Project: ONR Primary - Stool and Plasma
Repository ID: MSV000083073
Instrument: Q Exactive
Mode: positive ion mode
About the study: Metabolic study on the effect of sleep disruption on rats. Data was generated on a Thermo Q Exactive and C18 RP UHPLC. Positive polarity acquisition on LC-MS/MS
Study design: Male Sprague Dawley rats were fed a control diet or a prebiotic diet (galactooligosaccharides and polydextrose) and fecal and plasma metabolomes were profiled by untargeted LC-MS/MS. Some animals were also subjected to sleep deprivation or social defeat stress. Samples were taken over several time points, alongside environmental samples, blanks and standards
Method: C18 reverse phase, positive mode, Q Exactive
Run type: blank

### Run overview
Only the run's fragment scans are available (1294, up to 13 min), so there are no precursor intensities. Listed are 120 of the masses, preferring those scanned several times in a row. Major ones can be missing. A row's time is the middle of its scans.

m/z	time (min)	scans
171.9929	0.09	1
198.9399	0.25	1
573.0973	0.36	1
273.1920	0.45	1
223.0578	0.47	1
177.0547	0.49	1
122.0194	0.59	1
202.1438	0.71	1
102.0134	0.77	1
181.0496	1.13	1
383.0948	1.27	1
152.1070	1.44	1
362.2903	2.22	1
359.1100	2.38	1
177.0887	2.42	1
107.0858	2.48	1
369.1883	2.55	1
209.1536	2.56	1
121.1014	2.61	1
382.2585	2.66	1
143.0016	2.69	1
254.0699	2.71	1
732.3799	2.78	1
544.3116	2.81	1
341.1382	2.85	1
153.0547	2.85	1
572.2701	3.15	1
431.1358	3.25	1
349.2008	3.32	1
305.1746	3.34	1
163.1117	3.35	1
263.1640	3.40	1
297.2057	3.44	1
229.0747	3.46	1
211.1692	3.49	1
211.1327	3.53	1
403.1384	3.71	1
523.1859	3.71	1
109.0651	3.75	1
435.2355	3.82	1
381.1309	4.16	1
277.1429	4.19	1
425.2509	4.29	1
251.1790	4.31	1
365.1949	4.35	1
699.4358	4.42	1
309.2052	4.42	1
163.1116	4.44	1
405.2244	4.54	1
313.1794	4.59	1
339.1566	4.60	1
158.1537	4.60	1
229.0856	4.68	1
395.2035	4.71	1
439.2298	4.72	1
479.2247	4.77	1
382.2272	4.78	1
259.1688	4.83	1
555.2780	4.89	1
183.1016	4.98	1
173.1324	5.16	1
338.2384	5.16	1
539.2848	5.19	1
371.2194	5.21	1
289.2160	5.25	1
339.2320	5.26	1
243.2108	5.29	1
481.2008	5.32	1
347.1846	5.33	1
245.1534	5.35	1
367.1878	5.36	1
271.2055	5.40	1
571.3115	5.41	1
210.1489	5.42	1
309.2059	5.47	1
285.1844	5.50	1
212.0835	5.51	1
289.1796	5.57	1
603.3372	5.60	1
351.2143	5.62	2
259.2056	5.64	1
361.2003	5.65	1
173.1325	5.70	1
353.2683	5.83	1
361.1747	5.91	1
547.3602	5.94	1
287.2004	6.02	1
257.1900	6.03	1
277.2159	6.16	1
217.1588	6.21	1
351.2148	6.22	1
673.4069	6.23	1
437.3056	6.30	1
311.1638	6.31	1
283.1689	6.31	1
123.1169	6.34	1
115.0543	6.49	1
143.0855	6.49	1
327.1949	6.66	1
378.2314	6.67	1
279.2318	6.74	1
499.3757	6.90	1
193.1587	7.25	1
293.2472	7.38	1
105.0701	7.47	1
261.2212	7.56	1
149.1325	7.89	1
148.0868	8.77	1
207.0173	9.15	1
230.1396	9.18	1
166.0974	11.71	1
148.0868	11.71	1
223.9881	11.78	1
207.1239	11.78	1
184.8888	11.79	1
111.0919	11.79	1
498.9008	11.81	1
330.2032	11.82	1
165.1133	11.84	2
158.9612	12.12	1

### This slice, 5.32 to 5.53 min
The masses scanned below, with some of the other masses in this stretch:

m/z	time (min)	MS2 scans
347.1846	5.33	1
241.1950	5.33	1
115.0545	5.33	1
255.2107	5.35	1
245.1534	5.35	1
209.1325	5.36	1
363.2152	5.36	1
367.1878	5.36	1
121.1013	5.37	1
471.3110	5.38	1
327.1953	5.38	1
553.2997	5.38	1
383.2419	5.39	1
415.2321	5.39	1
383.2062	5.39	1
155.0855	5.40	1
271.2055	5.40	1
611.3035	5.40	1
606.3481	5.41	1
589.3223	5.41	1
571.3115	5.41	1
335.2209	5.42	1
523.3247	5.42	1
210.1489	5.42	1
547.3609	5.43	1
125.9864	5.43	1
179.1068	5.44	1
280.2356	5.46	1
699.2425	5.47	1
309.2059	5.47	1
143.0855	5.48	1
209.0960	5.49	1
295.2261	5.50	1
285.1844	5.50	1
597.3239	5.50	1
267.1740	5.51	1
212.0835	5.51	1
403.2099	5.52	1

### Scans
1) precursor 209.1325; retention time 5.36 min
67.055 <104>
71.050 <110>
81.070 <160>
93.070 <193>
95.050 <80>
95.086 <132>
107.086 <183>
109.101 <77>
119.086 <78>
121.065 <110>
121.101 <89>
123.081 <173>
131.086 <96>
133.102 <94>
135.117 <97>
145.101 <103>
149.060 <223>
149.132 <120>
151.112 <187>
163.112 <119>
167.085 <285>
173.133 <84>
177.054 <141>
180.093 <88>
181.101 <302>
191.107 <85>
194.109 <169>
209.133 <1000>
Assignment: Tentative composition C16H17+. Estimated probability 0.61.
Peak formulas, by exact mass: 209.133 C16H17+ precursor; 194.109 C15H14+•; 181.101 C14H13+ loss of C2H4; 180.093 C14H12+•; 167.085 C13H11+ loss of C3H6; 145.101 C11H13+ loss of C5H4; 133.102 C10H13+ loss of C6H4; 131.086 C10H11+ loss of C6H6; 121.101 C9H13+ loss of C7H4; 119.086 C9H11+ loss of C7H6; 109.101 C8H13+; 107.086 C8H11+; 95.086 C7H11+; 93.070 C7H9+; 81.070 C6H9+; 67.055 C5H7+

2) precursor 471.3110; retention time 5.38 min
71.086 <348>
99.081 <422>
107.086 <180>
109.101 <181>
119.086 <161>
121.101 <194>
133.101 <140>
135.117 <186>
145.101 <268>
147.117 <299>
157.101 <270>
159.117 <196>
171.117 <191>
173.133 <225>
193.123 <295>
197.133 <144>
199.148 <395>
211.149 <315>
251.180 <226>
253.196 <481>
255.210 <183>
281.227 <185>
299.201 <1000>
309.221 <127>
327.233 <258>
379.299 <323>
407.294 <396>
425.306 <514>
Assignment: Ion formula C29H43O5+; adduct and structure open. Estimated probability 0.99.
Peak formulas, by exact mass: 425.306 C28H41O3+ loss of CH2O2; 407.294 C28H39O2+ loss of CH2O2 + H2O; 379.299 C27H39O+ loss of C2H4O4; 327.233 C22H31O2+; 309.221 C22H29O+; 299.201 C20H27O2+; 281.227 C21H29+; 253.196 C19H25+; 251.180 C19H23+; 211.149 C16H19+; 199.148 C15H19+; 197.133 C15H17+; 193.123 C12H17O2+; 173.133 C13H17+; 171.117 C13H15+; 159.117 C12H15+; 157.101 C12H13+; 147.117 C11H15+; 145.101 C11H13+; 135.117 C10H15+; 133.101 C10H13+; 121.101 C9H13+; 119.086 C9H11+; 109.101 C8H13+; 107.086 C8H11+; 99.081 C6H11O+; 71.086 C5H11+

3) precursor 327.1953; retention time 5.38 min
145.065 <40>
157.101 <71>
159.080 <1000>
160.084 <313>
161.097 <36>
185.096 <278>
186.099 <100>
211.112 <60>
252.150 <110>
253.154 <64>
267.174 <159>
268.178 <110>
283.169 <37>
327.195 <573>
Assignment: Ion C21H27O3+, likely [M+H]+ of C21H26O3; structure open. Estimated probability 0.71.
Candidates for C21H26O3 [M+H]+, with the chance of each: COC(=O)C1(C)CCCC2(C)c3ccc(C=CC=O)cc3CCC12 (0.07); C=C(C)c1ccc2c(c1)C(=O)CC1C(C)(C(=O)OC)CCCC21C (in silico) (0.06); none of these (0.87)
Peak formulas, by exact mass: 327.195 C21H27O3+ precursor; 267.174 C19H23O+ loss of C2H4O2; 252.150 C18H20O+•; 211.112 C15H15O+; 185.096 C13H13O+; 159.080 C11H11O+; 157.101 C12H13+; 145.065 C10H9O+

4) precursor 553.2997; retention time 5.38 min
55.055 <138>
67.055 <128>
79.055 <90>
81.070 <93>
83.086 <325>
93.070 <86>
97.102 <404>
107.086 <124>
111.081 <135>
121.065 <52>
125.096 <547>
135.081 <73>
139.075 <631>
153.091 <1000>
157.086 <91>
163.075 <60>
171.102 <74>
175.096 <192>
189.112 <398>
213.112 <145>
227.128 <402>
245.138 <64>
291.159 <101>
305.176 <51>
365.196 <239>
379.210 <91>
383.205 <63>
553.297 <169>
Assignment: Tentative composition C29H45O10+. Another ion of the same compound would help confirm this. Estimated probability 0.67.
Peak formulas, by exact mass: 553.297 C29H45O10+ precursor; 365.196 C20H29O6+; 305.176 C18H25O4+; 291.159 C17H23O4+; 245.138 C12H21O5+; 227.128 C12H19O4+; 213.112 C11H17O4+; 189.112 C9H17O4+; 175.096 C8H15O4+; 171.102 C9H15O3+; 163.075 C10H11O2+; 157.086 C8H13O3+; 153.091 C9H13O2+; 139.075 C8H11O2+; 135.081 C9H11O+; 125.096 C8H13O+; 121.065 C8H9O+; 111.081 C7H11O+; 107.086 C8H11+; 97.102 C7H13+; 93.070 C7H9+; 83.086 C6H11+; 81.070 C6H9+; 79.055 C6H7+; 67.055 C5H7+; 55.055 C4H7+

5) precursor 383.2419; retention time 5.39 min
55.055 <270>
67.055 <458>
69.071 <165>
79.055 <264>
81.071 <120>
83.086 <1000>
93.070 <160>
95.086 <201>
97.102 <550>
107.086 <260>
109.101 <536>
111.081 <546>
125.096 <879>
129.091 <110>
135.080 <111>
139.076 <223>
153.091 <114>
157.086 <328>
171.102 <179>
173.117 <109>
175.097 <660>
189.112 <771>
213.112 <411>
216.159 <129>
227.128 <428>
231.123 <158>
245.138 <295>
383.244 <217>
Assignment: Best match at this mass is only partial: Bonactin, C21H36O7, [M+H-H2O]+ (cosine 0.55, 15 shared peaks). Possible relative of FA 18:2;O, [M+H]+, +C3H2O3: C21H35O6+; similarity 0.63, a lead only. Tentative formulas, best first: C21H35O6+, score 0.40. Fragments with one fitting formula: 173.117 C9H17O3+, 171.102 C9H15O3+, 157.086 C8H13O3+, 153.091 C9H13O2+, 139.076 C8H11O2+, 135.080 C9H11O+, 129.091 C7H13O2+, 125.096 C8H13O+, 111.081 C7H11O+, 109.101 C8H13+, 107.086 C8H11+, 97.102 C7H13+, 93.070 C7H9+, 83.086 C6H11+, 79.055 C6H7+.

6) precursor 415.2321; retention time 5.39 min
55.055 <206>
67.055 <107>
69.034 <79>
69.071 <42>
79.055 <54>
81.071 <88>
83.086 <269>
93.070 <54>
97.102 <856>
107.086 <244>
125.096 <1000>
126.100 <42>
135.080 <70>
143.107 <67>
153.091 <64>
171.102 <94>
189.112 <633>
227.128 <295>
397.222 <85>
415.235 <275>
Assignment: Ion formula C21H35O8+; adduct and structure open. Estimated probability 0.94.
Peak formulas, by exact mass: 415.235 C21H35O8+ precursor; 397.222 C21H33O7+ loss of H2O; 227.128 C12H19O4+; 189.112 C9H17O4+; 171.102 C9H15O3+; 153.091 C9H13O2+; 143.107 C8H15O2+; 135.080 C9H11O+; 125.096 C8H13O+; 107.086 C8H11+; 97.102 C7H13+; 93.070 C7H9+; 83.086 C6H11+; 81.071 C6H9+; 79.055 C6H7+; 69.071 C5H9+; 69.034 C4H5O+; 67.055 C5H7+; 55.055 C4H7+

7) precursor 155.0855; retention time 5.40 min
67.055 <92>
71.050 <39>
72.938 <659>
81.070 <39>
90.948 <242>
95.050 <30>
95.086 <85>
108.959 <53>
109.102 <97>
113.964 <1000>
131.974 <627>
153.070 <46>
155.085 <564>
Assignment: Ion formula C12H11+; adduct and structure open. Possibly formed in the source. Some main peaks are unassigned, so the spectrum may be mixed.

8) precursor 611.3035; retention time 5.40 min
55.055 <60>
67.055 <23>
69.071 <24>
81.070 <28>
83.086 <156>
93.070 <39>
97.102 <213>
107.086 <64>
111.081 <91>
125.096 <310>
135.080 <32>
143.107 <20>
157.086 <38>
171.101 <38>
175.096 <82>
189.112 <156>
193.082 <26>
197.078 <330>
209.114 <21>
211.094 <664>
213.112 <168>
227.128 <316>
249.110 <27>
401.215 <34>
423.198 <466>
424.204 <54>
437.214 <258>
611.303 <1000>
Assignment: Tentative composition C29H48NaO12+.
Peak formulas, by exact mass: 611.303 C29H48NaO12+ precursor; 437.214 C21H34NaO8+; 401.215 C18H34NaO8+; 249.110 C12H18NaO4+; 227.128 C12H19O4+; 213.112 C11H17O4+; 211.094 C9H16NaO4+; 197.078 C8H14NaO4+; 189.112 C9H17O4+; 175.096 C8H15O4+; 171.101 C9H15O3+; 157.086 C8H13O3+; 135.080 C9H11O+; 125.096 C8H13O+; 111.081 C7H11O+; 107.086 C8H11+; 97.102 C7H13+; 93.070 C7H9+; 83.086 C6H11+; 81.070 C6H9+; 55.055 C4H7+

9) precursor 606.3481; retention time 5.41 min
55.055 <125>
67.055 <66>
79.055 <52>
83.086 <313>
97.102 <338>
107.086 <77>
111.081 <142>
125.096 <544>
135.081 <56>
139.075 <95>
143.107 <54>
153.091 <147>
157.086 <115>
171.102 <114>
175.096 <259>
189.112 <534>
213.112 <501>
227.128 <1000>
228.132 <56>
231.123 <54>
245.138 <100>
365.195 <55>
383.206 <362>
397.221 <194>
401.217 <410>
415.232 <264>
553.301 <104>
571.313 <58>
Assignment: Tentative composition C29H52NO12+.
Peak formulas, by exact mass: 571.313 C29H47O11+ loss of H2O + NH3; 553.301 C29H45O10+ loss of 2 H2O + NH3; 401.217 C20H33O8+; 383.206 C20H31O7+; 245.138 C12H21O5+; 231.123 C11H19O5+; 227.128 C12H19O4+; 213.112 C11H17O4+; 189.112 C9H17O4+; 175.096 C8H15O4+; 171.102 C9H15O3+; 157.086 C8H13O3+; 153.091 C9H13O2+; 143.107 C8H15O2+; 139.075 C8H11O2+; 135.081 C9H11O+; 125.096 C8H13O+; 111.081 C7H11O+; 107.086 C8H11+; 97.102 C7H13+; 83.086 C6H11+; 79.055 C6H7+; 67.055 C5H7+; 55.055 C4H7+

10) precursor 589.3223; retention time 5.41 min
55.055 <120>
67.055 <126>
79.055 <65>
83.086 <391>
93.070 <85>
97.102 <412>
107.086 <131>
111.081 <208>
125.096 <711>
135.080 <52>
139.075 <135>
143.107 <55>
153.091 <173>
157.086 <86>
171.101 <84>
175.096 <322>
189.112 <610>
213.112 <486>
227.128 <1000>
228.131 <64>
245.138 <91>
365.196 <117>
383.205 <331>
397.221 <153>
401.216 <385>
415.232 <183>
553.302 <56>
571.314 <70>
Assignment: Tentative composition C29H49O12+.
Peak formulas, by exact mass: 571.314 C29H47O11+ loss of H2O; 553.302 C29H45O10+ loss of 2 H2O; 415.232 C21H35O8+; 365.196 C20H29O6+; 245.138 C12H21O5+; 227.128 C12H19O4+; 213.112 C11H17O4+; 189.112 C9H17O4+; 175.096 C8H15O4+; 171.101 C9H15O3+; 157.086 C8H13O3+; 153.091 C9H13O2+; 143.107 C8H15O2+; 139.075 C8H11O2+; 135.080 C9H11O+; 125.096 C8H13O+; 111.081 C7H11O+; 107.086 C8H11+; 97.102 C7H13+; 93.070 C7H9+; 83.086 C6H11+; 79.055 C6H7+; 67.055 C5H7+; 55.055 C4H7+

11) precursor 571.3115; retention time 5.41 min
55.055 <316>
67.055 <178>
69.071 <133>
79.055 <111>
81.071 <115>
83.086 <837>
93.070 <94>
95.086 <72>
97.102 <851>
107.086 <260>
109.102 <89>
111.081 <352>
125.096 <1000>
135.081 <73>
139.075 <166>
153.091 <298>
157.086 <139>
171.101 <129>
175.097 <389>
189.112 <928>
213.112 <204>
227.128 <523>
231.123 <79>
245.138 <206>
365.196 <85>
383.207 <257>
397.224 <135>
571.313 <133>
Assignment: Ion C29H47O11+, likely [M+H]+ of C29H46O11; structure open. Estimated probability 0.76.
Peak formulas, by exact mass: 571.313 C29H47O11+ precursor; 397.224 C21H33O7+; 383.207 C20H31O7+; 365.196 C20H29O6+; 231.123 C11H19O5+; 227.128 C12H19O4+; 213.112 C11H17O4+; 189.112 C9H17O4+; 175.097 C8H15O4+; 171.101 C9H15O3+; 157.086 C8H13O3+; 153.091 C9H13O2+; 139.075 C8H11O2+; 135.081 C9H11O+; 125.096 C8H13O+; 111.081 C7H11O+; 109.102 C8H13+; 107.086 C8H11+; 97.102 C7H13+; 95.086 C7H11+; 93.070 C7H9+; 83.086 C6H11+; 81.071 C6H9+; 79.055 C6H7+; 69.071 C5H9+; 67.055 C5H7+; 55.055 C4H7+

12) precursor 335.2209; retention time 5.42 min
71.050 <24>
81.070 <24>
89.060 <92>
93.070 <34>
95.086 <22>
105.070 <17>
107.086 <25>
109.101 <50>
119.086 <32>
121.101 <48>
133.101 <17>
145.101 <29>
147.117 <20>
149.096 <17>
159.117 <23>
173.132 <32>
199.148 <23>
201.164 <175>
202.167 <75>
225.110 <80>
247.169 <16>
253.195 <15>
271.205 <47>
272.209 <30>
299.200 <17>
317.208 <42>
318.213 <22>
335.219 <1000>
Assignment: Precursor loses CH2O2 + H2O to 271.205. Fragments with one fitting formula: 173.132 C13H17+, 159.117 C12H15+, 149.096 C10H13O+, 147.117 C11H15+, 145.101 C11H13+, 133.101 C10H13+, 121.101 C9H13+, 119.086 C9H11+, 109.101 C8H13+, 107.086 C8H11+, 105.070 C8H9+, 95.086 C7H11+, 93.070 C7H9+, 89.060 C4H9O2+, 81.070 C6H9+.

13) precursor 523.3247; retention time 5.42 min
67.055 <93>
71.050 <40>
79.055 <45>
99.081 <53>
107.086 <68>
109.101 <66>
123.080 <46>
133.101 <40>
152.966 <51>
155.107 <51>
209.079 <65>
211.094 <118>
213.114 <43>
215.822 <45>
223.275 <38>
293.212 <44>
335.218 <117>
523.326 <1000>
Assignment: Ion C27H48NaO8+, likely [M+Na]+ of C27H48O8; structure open. A better scan would help confirm this. Estimated probability 0.72.
Peak formulas, by exact mass: 523.326 C27H48NaO8+ precursor; 293.212 C18H29O3+; 211.094 C9H16NaO4+; 209.079 C9H14NaO4+; 155.107 C9H15O2+; 133.101 C10H13+; 123.080 C8H11O+; 109.101 C8H13+; 107.086 C8H11+; 99.081 C6H11O+; 79.055 C6H7+; 71.050 C4H7O+; 67.055 C5H7+

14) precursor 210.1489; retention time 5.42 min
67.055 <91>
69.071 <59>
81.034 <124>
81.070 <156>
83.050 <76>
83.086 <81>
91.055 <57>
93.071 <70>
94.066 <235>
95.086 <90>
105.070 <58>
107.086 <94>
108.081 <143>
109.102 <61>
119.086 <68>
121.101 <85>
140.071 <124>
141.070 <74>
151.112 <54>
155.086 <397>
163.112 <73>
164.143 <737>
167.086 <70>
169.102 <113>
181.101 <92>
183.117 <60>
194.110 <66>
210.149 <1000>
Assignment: Ion C12H20NO2+, likely [M+H]+ of C12H19NO2; structure open. Estimated probability 0.99.
Peak formulas, by exact mass: 210.149 C12H20NO2+ precursor; 164.143 C11H18N+ loss of CH2O2; 163.112 C11H15O+ loss of CH5NO; 151.112 C10H15O+ loss of C2H5NO; 140.071 C7H10NO2+ loss of C5H10; 121.101 C9H13+ loss of C3H7NO2; 119.086 C9H11+ loss of C3H9NO2; 109.102 C8H13+; 108.081 C7H10N+; 107.086 C8H11+; 105.070 C8H9+; 95.086 C7H11+; 94.066 C6H8N+; 93.071 C7H9+; 91.055 C7H7+; 83.086 C6H11+; 83.050 C5H7O+; 81.070 C6H9+; 81.034 C5H5O+; 69.071 C5H9+; 67.055 C5H7+

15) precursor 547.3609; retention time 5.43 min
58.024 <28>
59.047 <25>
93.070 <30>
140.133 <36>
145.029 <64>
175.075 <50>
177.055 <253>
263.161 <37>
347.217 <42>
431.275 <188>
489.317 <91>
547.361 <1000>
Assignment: Tentative composition C30H52NaO7+. Another ion of the same compound would help confirm this.

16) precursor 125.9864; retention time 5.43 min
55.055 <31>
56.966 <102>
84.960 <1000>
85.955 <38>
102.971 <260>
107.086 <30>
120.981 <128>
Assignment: Reads as calcium adduct ion (CaC3H4NO2+). Estimated probability 0.65.

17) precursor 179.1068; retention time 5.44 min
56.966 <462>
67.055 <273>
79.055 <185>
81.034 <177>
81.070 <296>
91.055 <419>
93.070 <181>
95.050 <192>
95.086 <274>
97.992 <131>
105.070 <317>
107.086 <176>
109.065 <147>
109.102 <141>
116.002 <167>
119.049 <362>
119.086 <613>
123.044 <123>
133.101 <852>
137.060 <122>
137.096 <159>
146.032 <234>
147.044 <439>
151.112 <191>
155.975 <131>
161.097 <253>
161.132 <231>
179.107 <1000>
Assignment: Ion C11H15O2+, likely [M+H]+ of C11H14O2; structure open. Estimated probability 0.71.
Candidates, with the chance of each: Loliolide, CC1(C)CC(O)CC2(C)OC(=O)C=C12 as [M+H-H2O]+ (0.19); 4a,7-dimethyl-6,8a-dihydro-5H-chromen-2-one, CC1=CC2OC(=O)C=CC2(C)CC1 as [M+H]+ (0.04); none of these (0.77)
Peak formulas, by exact mass: 179.107 C11H15O2+ precursor; 161.097 C11H13O+ loss of H2O; 151.112 C10H15O+ loss of CO; 137.096 C9H13O+ loss of C2H2O; 137.060 C8H9O2+ loss of C3H6; 133.101 C10H13+ loss of CH2O2; 123.044 C7H7O2+ loss of C4H8; 119.086 C9H11+ loss of C2H4O2; 119.049 C8H7O+ loss of C3H8O; 109.102 C8H13+ loss of C3H2O2; 109.065 C7H9O+ loss of C4H6O; 107.086 C8H11+ loss of C3H4O2; 105.070 C8H9+ loss of C3H6O2; 95.086 C7H11+ loss of C4H4O2; 95.050 C6H7O+ loss of C5H8O; 93.070 C7H9+ loss of C4H6O2; 91.055 C7H7+ loss of C4H8O2; 81.070 C6H9+ loss of C5H6O2; 81.034 C5H5O+ loss of C6H10O; 79.055 C6H7+; 67.055 C5H7+

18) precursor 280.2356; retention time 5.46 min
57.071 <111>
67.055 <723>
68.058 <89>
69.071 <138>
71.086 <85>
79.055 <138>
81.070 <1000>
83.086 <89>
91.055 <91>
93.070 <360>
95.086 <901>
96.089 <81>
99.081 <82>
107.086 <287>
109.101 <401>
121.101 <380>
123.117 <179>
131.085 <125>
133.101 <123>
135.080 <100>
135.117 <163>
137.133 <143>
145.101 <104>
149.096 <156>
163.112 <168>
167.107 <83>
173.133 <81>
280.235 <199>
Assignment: Tentative composition C18H31O2+. What was isolated is the M+1 isotope of that ion. Estimated probability 0.71.

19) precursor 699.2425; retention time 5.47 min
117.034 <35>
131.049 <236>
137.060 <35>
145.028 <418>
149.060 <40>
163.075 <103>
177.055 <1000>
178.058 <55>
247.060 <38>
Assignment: Tentative composition C39H39O12+. Estimated probability 0.66.
Peak formulas, by exact mass: 177.055 C10H9O3+; 163.075 C10H11O2+; 149.060 C9H9O2+; 145.028 C9H5O2+; 131.049 C9H7O+

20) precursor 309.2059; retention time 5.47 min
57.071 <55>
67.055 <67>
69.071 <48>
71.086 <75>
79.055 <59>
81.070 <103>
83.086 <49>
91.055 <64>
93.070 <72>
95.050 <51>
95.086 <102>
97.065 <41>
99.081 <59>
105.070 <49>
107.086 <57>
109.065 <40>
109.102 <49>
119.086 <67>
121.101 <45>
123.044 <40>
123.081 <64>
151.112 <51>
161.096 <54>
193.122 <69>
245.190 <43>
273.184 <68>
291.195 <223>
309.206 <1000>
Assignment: Ion formula C18H29O4+; adduct and structure open. Estimated probability 1.00.
Peak formulas, by exact mass: 309.206 C18H29O4+ precursor; 245.190 C17H25O+ loss of CH2O2 + H2O; 193.122 C12H17O2+; 161.096 C11H13O+; 151.112 C10H15O+; 123.081 C8H11O+; 123.044 C7H7O2+; 121.101 C9H13+; 119.086 C9H11+; 109.102 C8H13+; 109.065 C7H9O+; 107.086 C8H11+; 105.070 C8H9+; 99.081 C6H11O+; 97.065 C6H9O+; 95.086 C7H11+; 95.050 C6H7O+; 93.070 C7H9+; 91.055 C7H7+; 83.086 C6H11+; 81.070 C6H9+; 79.055 C6H7+; 71.086 C5H11+; 69.071 C5H9+; 67.055 C5H7+; 57.071 C4H9+

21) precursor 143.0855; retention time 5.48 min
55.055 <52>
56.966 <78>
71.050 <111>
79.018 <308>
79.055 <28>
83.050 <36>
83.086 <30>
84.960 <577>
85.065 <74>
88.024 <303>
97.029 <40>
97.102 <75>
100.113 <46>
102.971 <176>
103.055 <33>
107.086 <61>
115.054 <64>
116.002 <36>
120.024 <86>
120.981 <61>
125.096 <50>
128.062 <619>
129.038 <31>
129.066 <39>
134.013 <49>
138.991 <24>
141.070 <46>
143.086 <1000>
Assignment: Ion formula C11H11+; adduct and structure open. Possibly formed in the source.

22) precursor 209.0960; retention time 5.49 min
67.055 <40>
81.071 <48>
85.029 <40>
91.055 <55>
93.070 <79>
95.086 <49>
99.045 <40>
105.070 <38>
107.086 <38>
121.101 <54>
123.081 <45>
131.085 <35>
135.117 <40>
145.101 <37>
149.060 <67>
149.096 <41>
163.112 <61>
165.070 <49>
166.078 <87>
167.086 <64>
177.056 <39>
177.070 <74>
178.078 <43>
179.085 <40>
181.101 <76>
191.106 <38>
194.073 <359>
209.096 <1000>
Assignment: Ion formula C15H13O+; adduct and structure open. Estimated probability 0.99.
Peak formulas, by exact mass: 209.096 C15H13O+ precursor; 194.073 C14H10O+•; 181.101 C14H13+ loss of CO; 179.085 C14H11+ loss of CH2O; 178.078 C14H10+•; 177.070 C14H9+ loss of CH4O; 167.086 C13H11+ loss of C2H2O; 166.078 C13H10+•; 165.070 C13H9+ loss of C2H4O; 105.070 C8H9+; 93.070 C7H9+; 91.055 C7H7+; 67.055 C5H7+

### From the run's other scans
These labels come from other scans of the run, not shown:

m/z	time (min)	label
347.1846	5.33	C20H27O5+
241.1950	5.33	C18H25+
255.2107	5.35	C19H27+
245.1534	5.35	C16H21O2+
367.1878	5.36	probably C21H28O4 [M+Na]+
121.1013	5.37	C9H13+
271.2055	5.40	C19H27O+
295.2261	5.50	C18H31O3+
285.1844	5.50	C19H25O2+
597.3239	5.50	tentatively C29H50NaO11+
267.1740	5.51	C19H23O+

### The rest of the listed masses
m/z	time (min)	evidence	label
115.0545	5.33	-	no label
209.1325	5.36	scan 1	tentatively C16H17+
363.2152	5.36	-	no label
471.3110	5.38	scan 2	C29H43O5+
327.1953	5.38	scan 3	probably C21H26O3 [M+H]+
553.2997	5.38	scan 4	tentatively C29H45O10+
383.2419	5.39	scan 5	no label
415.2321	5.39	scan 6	C21H35O8+
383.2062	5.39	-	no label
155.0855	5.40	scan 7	probably C12H11+ (the spectrum may be mixed)
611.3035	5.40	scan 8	tentatively C29H48NaO12+
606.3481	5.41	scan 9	tentatively C29H52NO12+
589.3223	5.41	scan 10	tentatively C29H49O12+
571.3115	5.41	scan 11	probably C29H46O11 [M+H]+
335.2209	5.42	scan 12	no label
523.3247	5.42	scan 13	probably C27H48O8 [M+Na]+
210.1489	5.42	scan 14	probably C12H19NO2 [M+H]+
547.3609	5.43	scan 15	tentatively C30H52NaO7+
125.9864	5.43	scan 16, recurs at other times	probably a calcium adduct ion (perhaps background, or a peak's tail)
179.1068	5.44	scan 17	probably C11H14O2 [M+H]+
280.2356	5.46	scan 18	perhaps an isotope peak of C18H31O2+
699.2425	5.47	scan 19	tentatively C39H39O12+
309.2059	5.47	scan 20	C18H29O4+
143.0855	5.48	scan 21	probably C11H11+
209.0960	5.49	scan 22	C15H13O+
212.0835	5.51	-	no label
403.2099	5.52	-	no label